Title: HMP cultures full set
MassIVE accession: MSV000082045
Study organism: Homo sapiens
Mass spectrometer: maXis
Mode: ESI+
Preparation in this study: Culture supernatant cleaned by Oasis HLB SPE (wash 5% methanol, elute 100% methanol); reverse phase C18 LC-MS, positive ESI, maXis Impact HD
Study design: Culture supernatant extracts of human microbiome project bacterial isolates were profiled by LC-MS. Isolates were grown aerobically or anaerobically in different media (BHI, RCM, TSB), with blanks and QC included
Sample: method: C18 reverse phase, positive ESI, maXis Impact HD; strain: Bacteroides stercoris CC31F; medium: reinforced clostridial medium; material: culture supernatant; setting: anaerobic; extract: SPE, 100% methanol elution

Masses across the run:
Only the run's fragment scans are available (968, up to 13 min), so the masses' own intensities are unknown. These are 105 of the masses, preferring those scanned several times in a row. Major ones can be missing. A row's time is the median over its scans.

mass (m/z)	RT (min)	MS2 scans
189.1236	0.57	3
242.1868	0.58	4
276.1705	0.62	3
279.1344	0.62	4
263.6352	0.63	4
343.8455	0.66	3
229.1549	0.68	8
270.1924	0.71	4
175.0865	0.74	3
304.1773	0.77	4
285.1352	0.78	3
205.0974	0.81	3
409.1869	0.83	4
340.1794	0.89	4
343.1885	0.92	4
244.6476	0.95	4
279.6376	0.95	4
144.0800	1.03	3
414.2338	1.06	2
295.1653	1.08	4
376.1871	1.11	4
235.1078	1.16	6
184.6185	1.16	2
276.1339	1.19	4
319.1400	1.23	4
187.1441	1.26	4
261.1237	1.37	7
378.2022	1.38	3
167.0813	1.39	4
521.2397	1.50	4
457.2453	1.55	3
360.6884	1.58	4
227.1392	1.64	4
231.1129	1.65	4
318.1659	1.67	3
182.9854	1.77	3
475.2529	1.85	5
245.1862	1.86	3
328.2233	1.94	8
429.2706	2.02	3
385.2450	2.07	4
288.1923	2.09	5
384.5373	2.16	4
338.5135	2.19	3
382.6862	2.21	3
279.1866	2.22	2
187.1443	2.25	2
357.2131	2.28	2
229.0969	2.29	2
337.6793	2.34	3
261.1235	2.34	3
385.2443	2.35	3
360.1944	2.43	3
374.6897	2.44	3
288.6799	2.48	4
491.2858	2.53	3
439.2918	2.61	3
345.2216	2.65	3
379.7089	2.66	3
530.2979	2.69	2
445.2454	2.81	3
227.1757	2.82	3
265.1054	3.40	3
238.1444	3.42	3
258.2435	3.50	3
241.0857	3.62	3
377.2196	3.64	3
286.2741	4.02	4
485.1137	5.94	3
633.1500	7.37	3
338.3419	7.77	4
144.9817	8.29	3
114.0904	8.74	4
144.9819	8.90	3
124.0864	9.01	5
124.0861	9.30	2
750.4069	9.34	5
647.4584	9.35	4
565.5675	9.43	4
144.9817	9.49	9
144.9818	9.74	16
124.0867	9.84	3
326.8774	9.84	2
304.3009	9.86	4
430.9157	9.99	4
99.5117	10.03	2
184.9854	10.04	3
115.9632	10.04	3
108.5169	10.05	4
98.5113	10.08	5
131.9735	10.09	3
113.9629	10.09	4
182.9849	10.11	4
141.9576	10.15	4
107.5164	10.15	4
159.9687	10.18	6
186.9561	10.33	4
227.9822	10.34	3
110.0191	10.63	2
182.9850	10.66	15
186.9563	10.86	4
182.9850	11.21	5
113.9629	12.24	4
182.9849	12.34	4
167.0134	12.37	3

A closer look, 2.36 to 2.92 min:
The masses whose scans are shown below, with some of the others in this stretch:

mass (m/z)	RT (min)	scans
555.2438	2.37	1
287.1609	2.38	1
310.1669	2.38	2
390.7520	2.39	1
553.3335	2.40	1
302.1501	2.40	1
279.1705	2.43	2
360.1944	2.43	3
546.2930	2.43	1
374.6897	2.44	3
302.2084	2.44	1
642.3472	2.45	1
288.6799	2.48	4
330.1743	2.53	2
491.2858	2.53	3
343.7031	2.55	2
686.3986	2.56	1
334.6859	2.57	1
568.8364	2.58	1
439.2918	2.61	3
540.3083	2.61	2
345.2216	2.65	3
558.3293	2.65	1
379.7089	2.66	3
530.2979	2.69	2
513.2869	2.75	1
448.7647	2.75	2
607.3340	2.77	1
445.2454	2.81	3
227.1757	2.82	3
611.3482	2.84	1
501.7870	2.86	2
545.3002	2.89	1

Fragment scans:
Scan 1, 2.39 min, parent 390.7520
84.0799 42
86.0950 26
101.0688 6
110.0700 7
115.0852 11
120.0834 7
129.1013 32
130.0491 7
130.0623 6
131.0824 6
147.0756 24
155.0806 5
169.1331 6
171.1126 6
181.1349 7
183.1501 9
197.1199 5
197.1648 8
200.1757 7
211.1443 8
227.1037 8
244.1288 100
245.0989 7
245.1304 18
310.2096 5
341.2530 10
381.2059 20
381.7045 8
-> Fragments with one fitting formula: 147.0756 C5H11N2O3+, 130.0491 C5H8NO3+, 115.0852 C5H11N2O+, 86.0950 C5H12N+, 84.0799 C5H10N+. No confident formula. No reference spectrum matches.

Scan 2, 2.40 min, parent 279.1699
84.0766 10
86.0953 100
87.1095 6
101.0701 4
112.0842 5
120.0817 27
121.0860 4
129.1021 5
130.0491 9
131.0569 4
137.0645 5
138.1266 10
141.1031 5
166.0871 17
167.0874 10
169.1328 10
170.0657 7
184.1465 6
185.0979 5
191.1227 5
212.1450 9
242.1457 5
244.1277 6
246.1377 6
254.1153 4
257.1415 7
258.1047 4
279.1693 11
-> Ion C15H23N2O3+, likely [M+H]+ of C15H22N2O3; structure open. This scan alone may not settle the call.
Assigned peaks:
86.0953: C5H12N+ loss of C10H11NO3
101.0701: C4H9N2O+ loss of C11H14O2
129.1021: C6H13N2O+ loss of C9H10O2
130.0491: C5H8NO3+ loss of C10H15N
138.1266: C9H16N+ loss of C6H7NO3
169.1328: C9H17N2O+ loss of C6H6O2
279.1693: C15H23N2O3+ precursor
Candidates for C15H22N2O3 [M+H]+, with the chance of each:
H-Leu-Phe-OH, CC(C)CC(N)C(=O)NC(Cc1ccccc1)C(=O)O (0.12)
H-Ile-Phe, CCC(C)C(N)C(=O)NC(Cc1ccccc1)C(=O)O (0.04)
other (0.84)

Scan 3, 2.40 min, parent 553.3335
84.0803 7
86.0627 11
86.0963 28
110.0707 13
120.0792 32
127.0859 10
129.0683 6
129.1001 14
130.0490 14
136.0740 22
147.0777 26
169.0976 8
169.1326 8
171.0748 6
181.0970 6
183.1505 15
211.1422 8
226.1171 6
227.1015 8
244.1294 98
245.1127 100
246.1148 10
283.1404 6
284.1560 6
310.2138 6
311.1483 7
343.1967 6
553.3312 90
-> [M+H]+ of C26H44N6O7; a weak lead is CC(C)CC(N)C(=O)N1CCCC1C(=O)NC(C(=O)N1CCCC1C(=O)NC(CCC(N)=O)C(=O)O)C(C)C or something close to it.
Assigned peaks:
84.0803: C5H10N+
86.0963: C5H12N+
110.0707: C5H8N3+
120.0792: C8H10N+
127.0859: C6H11N2O+
129.0683: C10H9+
130.0490: C5H8NO3+
136.0740: C6H8N4+•
147.0777: C8H9N3+•
169.0976: C8H13N2O2+
169.1326: C9H17N2O+
181.0970: C9H13N2O2+
226.1171: C10H16N3O3+
227.1015: C10H15N2O4+
244.1294: C10H18N3O4+
283.1404: C12H19N4O4+
284.1560: C8H22N5O6+
311.1483: C16H23O6+
343.1967: C15H27N4O5+
553.3312: C26H45N6O7+ precursor

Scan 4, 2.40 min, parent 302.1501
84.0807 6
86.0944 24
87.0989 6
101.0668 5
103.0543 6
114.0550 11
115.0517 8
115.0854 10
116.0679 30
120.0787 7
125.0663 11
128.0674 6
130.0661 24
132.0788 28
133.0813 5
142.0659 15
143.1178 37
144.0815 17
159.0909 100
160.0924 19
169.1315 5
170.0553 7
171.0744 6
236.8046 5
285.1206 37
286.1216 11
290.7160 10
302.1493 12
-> Likely trp-pro, NC(Cc1c[nH]c2ccccc12)C(=O)N1CCCC1C(=O)O or a close isomer (C16H19N3O3, [M+H]+).
Assigned peaks:
84.0807: C5H10N+
103.0543: C8H7+ loss of C8H13N3O3
114.0550: C5H8NO2+ loss of C11H12N2O
115.0854: C5H11N2O+ loss of C11H9NO2
142.0659: C10H8N+ loss of C6H12N2O3
143.1178: C7H15N2O+ loss of C9H5NO2
144.0815: C10H10N+ loss of C6H10N2O3
159.0909: C10H11N2+ loss of C6H9NO3
170.0553: C6H8N3O3+ loss of C10H12
285.1206: C16H17N2O3+ loss of NH3
302.1493: C16H20N3O3+ precursor

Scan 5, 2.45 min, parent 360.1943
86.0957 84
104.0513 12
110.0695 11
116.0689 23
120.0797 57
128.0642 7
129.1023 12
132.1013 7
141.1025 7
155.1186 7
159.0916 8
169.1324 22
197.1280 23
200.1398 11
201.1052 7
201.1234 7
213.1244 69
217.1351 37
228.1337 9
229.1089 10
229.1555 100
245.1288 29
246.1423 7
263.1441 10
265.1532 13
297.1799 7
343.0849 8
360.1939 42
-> Best ion formula, uncertain: C16H30N3O4S+.
Assigned peaks:
86.0957: C5H12N+
104.0513: C4H10NS+
120.0797: C8H10N+
129.1023: C6H13N2O+
132.1013: C6H14NO2+
141.1025: C7H13N2O+
155.1186: C8H15N2O+
159.0916: C10H11N2+
169.1324: C9H17N2O+ loss of C7H13NO3S
197.1280: C10H17N2O2+ loss of C6H13NO2S
200.1398: C9H18N3O2+ loss of C7H12O2S
201.1052: C9H17N2OS+ loss of C7H13NO3
201.1234: C9H17N2O3+ loss of C7H13NOS
213.1244: C10H17N2O3+ loss of C6H13NOS
217.1351: C10H21N2OS+ loss of C6H9NO3
228.1337: C10H18N3O3+ loss of C6H12OS
229.1555: C11H21N2O3+ loss of C5H9NOS
245.1288: C14H17N2O2+
246.1423: C10H20N3O4+ loss of C6H10S
265.1532: C14H21N2O3+
297.1799: C15H25N2O4+ loss of CH5NS
360.1939: C16H30N3O4S+ precursor

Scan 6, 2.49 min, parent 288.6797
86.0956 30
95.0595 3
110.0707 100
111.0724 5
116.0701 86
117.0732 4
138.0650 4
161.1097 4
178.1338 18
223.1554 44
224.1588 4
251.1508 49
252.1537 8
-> Fragments with one fitting formula: 86.0956 C5H12N+. No confident formula. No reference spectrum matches.

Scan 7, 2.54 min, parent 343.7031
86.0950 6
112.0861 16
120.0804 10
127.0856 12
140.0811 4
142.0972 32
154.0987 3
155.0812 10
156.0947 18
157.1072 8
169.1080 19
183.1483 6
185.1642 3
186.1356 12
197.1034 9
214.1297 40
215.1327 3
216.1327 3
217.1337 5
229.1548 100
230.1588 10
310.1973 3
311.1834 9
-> Fragments with one fitting formula: 120.0804 C8H10N+, 86.0950 C5H12N+. No confident formula. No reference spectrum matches.

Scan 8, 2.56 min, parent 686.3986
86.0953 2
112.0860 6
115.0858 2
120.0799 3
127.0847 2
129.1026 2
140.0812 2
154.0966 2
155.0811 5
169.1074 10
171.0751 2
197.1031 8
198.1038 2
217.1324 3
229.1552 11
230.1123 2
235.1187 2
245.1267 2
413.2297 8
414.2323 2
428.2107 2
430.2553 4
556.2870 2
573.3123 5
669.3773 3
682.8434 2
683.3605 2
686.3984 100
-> [M+H]+ of C33H51N9O7; a weak lead is CCC(C)C(NC(=O)C1CCCN1C(=O)C(Cc1ccccc1)NC(=O)C1CCCN1C(=O)CNC(=O)C(N)CCCNC(=N)N)C(=O)O or something close to it. Class: Polypeptides.
Assigned peaks:
86.0953: C5H12N+
112.0860: C5H10N3+
115.0858: C5H11N2O+
120.0799: C8H10N+
129.1026: C6H13N2O+
140.0812: C6H10N3O+
154.0966: C7H12N3O+
155.0811: C7H11N2O2+
169.1074: C7H13N4O+
171.0751: C7H11N2O3+
197.1031: C8H13N4O2+
217.1324: C13H17N2O+
229.1552: C11H21N2O3+
230.1123: C9H16N3O4+
686.3984: C33H52N9O7+ precursor
Candidates for C33H51N9O7 [M+H]+, with the chance of each:
CCC(C)C(NC(=O)C1CCCN1C(=O)C(Cc1ccccc1)NC(=O)C1CCCN1C(=O)CNC(=O)C(N)CCCNC(=N)N)C(=O)O (0.36)
other (0.64)

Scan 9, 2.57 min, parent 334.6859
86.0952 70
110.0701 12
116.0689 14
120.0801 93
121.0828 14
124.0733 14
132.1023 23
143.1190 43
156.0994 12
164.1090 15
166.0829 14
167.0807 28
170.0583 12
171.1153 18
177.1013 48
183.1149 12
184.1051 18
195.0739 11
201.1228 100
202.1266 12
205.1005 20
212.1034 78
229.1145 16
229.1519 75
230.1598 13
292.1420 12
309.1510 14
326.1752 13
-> Fragments with one fitting formula: 132.1023 C6H14NO2+, 120.0801 C8H10N+, 86.0952 C5H12N+. No confident formula. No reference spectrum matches.

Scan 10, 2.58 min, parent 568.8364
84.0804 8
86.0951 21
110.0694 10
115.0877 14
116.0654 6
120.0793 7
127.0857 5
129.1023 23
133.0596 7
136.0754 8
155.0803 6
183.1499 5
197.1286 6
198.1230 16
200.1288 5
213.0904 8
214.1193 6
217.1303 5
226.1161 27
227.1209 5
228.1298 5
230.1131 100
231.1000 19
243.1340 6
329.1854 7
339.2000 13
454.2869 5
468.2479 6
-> Fragments with one fitting formula: 86.0951 C5H12N+, 84.0804 C5H10N+. No confident formula. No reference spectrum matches.

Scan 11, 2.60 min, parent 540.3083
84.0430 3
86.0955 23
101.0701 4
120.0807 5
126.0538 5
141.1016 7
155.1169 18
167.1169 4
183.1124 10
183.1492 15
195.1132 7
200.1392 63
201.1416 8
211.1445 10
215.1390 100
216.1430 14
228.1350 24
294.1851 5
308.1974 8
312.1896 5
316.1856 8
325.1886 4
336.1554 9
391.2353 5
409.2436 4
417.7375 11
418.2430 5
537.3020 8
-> Fragments with one fitting formula: 120.0807 C8H10N+, 86.0955 C5H12N+. No confident formula. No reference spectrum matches.

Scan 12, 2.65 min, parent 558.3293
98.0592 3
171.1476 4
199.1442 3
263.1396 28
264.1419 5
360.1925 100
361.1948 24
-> Likely CC(C)C(N)C(=O)NC(C(=O)N1CCCC1C(=O)N1CCCC1C(=O)NC(Cc1ccccc1)C(=O)O)C(C)C or a close isomer (C29H43N5O6, [M+H]+). Class: Polypeptides.
Assigned peaks:
263.1396: C14H19N2O3+
360.1925: C19H26N3O4+ loss of C10H18N2O2

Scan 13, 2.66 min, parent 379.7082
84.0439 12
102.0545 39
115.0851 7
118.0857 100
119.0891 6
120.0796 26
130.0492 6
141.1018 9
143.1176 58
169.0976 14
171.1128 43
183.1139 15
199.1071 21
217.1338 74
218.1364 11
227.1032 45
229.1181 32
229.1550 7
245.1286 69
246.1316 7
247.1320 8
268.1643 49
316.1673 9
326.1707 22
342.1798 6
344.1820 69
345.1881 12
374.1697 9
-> Fragments with one fitting formula: 130.0492 C5H8NO3+, 118.0857 C5H12NO2+, 115.0851 C5H11N2O+, 102.0545 C4H8NO2+, 84.0439 C4H6NO+. No confident formula. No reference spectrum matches.

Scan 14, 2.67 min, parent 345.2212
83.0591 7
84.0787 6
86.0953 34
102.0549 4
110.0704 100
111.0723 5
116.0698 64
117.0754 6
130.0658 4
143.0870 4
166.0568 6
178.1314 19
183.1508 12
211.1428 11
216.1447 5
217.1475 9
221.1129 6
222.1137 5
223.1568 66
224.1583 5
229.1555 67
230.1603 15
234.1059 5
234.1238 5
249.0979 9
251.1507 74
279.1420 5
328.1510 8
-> Reads as magnesium adduct ion (MgC13H34N2O5Na+).

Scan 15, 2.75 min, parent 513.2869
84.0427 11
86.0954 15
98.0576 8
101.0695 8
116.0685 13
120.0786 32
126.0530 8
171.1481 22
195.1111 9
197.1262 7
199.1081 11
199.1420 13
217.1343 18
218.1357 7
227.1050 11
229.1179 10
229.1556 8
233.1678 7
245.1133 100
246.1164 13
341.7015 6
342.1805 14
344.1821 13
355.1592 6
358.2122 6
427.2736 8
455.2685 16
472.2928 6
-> Fragments with one fitting formula: 101.0695 C4H9N2O+, 86.0954 C5H12N+. No confident formula. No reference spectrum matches.

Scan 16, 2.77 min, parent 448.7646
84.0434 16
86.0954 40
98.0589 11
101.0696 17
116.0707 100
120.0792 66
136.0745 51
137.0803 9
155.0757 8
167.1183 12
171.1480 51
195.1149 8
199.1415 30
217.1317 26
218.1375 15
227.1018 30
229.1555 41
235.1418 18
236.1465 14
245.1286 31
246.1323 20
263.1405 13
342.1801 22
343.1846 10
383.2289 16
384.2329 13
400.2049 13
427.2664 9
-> Fragments with one fitting formula: 167.1183 C9H15N2O+, 116.0707 C5H10NO2+, 101.0696 C4H9N2O+, 86.0954 C5H12N+. No confident formula. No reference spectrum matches.

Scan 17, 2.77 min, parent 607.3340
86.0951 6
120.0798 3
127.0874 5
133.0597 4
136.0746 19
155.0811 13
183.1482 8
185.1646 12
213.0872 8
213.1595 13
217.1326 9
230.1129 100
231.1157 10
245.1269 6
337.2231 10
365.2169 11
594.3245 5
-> Fragments with one fitting formula: 127.0874 C6H11N2O+, 86.0951 C5H12N+. No confident formula. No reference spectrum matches.

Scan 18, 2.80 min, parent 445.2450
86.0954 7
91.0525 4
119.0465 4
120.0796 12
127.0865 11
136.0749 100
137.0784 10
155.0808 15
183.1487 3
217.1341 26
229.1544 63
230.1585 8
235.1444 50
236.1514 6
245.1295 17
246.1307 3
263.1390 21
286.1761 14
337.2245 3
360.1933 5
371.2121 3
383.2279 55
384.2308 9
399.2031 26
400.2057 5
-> Precursor loses C2H6O to 399.2031. Fragments with one fitting formula: 86.0954 C5H12N+. Ranked ion formulas (unconfirmed): C23H33N4O5+, score 0.09. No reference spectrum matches.

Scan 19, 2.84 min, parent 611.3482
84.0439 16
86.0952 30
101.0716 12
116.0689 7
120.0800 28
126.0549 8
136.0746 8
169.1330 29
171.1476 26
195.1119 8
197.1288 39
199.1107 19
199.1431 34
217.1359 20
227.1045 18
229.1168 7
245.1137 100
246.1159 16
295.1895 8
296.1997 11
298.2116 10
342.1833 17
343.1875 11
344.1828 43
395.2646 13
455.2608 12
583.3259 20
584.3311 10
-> Fragments with one fitting formula: 120.0800 C8H10N+, 101.0716 C4H9N2O+, 86.0952 C5H12N+, 84.0439 C4H6NO+. No confident formula. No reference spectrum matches.

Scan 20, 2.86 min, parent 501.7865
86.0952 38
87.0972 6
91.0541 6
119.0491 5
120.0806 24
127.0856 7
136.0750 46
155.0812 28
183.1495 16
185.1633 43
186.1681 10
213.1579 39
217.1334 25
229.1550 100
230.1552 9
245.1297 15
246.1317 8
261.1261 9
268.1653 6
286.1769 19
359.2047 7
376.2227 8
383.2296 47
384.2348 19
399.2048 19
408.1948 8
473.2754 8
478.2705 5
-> Fragments with one fitting formula: 120.0806 C8H10N+, 91.0541 C7H7+, 86.0952 C5H12N+. No confident formula. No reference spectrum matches.

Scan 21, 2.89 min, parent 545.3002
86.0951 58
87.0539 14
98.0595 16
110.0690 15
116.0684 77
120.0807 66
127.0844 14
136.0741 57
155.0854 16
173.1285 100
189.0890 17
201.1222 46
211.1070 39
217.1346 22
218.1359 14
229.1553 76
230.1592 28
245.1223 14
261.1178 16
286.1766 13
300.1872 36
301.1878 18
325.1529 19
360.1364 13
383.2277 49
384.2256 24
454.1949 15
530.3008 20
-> Fragments with one fitting formula: 155.0854 C12H11+, 120.0807 C8H10N+, 87.0539 C3H7N2O+, 86.0951 C5H12N+. No confident formula. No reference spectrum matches.

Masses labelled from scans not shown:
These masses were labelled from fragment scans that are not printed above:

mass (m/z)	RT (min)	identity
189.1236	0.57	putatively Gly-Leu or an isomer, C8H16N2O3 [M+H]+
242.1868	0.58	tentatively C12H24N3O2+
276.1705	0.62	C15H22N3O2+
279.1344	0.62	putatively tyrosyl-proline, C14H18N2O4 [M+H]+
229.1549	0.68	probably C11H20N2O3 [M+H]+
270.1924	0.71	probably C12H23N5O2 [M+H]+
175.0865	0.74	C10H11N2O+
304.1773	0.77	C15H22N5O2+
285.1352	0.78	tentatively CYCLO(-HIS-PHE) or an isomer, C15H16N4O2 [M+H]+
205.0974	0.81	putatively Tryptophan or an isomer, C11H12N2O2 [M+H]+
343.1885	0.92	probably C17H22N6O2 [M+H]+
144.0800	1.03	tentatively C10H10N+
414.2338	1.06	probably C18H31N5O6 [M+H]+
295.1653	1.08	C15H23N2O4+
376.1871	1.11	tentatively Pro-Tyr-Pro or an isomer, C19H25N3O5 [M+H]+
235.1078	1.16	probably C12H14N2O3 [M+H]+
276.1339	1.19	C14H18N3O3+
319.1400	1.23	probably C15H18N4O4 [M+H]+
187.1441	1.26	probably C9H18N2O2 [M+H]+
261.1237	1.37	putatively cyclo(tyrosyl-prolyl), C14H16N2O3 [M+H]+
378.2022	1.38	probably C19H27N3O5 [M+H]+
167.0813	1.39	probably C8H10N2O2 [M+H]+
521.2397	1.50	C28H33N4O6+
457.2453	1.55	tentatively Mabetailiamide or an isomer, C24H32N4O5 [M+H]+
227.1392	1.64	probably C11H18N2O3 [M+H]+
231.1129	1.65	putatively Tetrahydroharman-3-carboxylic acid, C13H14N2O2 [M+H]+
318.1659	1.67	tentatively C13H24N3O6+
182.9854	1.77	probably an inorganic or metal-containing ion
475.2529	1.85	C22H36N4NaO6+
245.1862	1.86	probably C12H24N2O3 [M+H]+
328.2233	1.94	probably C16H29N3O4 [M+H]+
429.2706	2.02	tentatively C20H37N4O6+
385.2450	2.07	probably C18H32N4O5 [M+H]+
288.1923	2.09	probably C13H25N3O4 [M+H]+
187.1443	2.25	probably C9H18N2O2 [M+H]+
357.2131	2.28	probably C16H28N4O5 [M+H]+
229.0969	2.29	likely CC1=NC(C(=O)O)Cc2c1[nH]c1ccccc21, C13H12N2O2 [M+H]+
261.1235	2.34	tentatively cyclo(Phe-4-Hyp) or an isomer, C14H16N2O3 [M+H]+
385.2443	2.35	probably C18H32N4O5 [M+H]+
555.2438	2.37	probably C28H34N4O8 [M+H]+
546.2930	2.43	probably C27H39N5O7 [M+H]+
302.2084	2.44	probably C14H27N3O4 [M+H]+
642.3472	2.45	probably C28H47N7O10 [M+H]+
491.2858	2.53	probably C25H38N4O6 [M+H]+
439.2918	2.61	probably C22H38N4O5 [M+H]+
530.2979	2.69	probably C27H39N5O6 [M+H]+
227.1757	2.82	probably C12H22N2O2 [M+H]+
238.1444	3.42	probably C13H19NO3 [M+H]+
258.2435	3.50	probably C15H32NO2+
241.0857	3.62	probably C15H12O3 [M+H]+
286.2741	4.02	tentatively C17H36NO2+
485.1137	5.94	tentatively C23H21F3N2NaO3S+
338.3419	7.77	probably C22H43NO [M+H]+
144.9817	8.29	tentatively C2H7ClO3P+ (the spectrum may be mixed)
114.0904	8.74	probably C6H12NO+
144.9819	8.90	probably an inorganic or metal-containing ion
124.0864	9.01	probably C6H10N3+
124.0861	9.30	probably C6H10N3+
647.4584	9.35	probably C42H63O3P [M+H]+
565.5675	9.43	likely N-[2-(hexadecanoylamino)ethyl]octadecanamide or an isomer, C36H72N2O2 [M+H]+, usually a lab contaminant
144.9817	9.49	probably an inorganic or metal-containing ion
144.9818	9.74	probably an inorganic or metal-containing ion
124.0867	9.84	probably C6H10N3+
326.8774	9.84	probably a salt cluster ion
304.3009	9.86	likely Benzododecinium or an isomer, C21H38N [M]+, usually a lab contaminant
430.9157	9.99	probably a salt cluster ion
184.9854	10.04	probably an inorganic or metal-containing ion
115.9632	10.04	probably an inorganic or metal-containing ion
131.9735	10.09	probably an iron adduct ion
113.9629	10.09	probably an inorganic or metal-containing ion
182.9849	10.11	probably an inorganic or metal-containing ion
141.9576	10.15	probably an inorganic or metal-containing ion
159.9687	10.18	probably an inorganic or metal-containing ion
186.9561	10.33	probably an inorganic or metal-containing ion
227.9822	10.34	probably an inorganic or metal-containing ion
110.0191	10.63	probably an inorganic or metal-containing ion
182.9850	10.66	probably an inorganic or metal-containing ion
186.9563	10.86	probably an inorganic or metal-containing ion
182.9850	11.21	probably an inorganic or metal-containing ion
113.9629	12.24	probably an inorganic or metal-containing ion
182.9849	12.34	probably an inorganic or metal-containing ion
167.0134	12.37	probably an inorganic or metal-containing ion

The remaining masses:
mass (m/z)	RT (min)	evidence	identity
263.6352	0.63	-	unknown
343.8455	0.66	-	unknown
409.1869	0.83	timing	probably [2M+H]+ of the molecule that gives 205.0974 (putatively Tryptophan or an isomer)
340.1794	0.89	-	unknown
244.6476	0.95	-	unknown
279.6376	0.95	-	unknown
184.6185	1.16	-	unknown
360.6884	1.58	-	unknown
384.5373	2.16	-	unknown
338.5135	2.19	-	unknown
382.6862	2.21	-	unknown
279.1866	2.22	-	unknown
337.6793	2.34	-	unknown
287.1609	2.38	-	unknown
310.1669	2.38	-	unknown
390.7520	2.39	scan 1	unknown
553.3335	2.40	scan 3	tentatively CC(C)CC(N)C(=O)N1CCCC1C(=O)NC(C(=O)N1CCCC1C(=O)NC(CCC(N)=O)C(=O)O)C(C)C or an isomer, C26H44N6O7 [M+H]+
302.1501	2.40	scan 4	likely trp-pro or an isomer, C16H19N3O3 [M+H]+
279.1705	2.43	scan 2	probably C15H22N2O3 [M+H]+
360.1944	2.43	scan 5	tentatively C16H30N3O4S+
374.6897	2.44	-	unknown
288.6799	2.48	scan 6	unknown
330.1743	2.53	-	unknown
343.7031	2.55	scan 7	unknown
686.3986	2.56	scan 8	tentatively CCC(C)C(NC(=O)C1CCCN1C(=O)C(Cc1ccccc1)NC(=O)C1CCCN1C(=O)CNC(=O)C(N)CCCNC(=N)N)C(=O)O or an isomer, C33H51N9O7 [M+H]+
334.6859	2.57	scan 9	unknown
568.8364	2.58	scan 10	unknown
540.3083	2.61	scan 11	unknown
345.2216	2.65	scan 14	probably a magnesium adduct ion
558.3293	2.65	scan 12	likely CC(C)C(N)C(=O)NC(C(=O)N1CCCC1C(=O)N1CCCC1C(=O)NC(Cc1ccccc1)C(=O)O)C(C)C or an isomer, C29H43N5O6 [M+H]+
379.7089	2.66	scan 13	unknown
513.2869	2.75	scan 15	unknown
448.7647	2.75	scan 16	unknown
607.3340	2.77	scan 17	unknown
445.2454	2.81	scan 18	unknown
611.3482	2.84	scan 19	unknown
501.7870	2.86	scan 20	unknown
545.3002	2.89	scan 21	unknown
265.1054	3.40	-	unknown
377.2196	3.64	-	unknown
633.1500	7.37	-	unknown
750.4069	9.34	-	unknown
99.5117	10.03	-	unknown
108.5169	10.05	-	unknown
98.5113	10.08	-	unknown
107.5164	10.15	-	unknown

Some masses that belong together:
- At 0.81 min, 2 masses probably come from one molecule, putatively Tryptophan or an isomer (C11H12N2O2): 205.0974 [M+H]+ and 409.1869 [2M+H]+.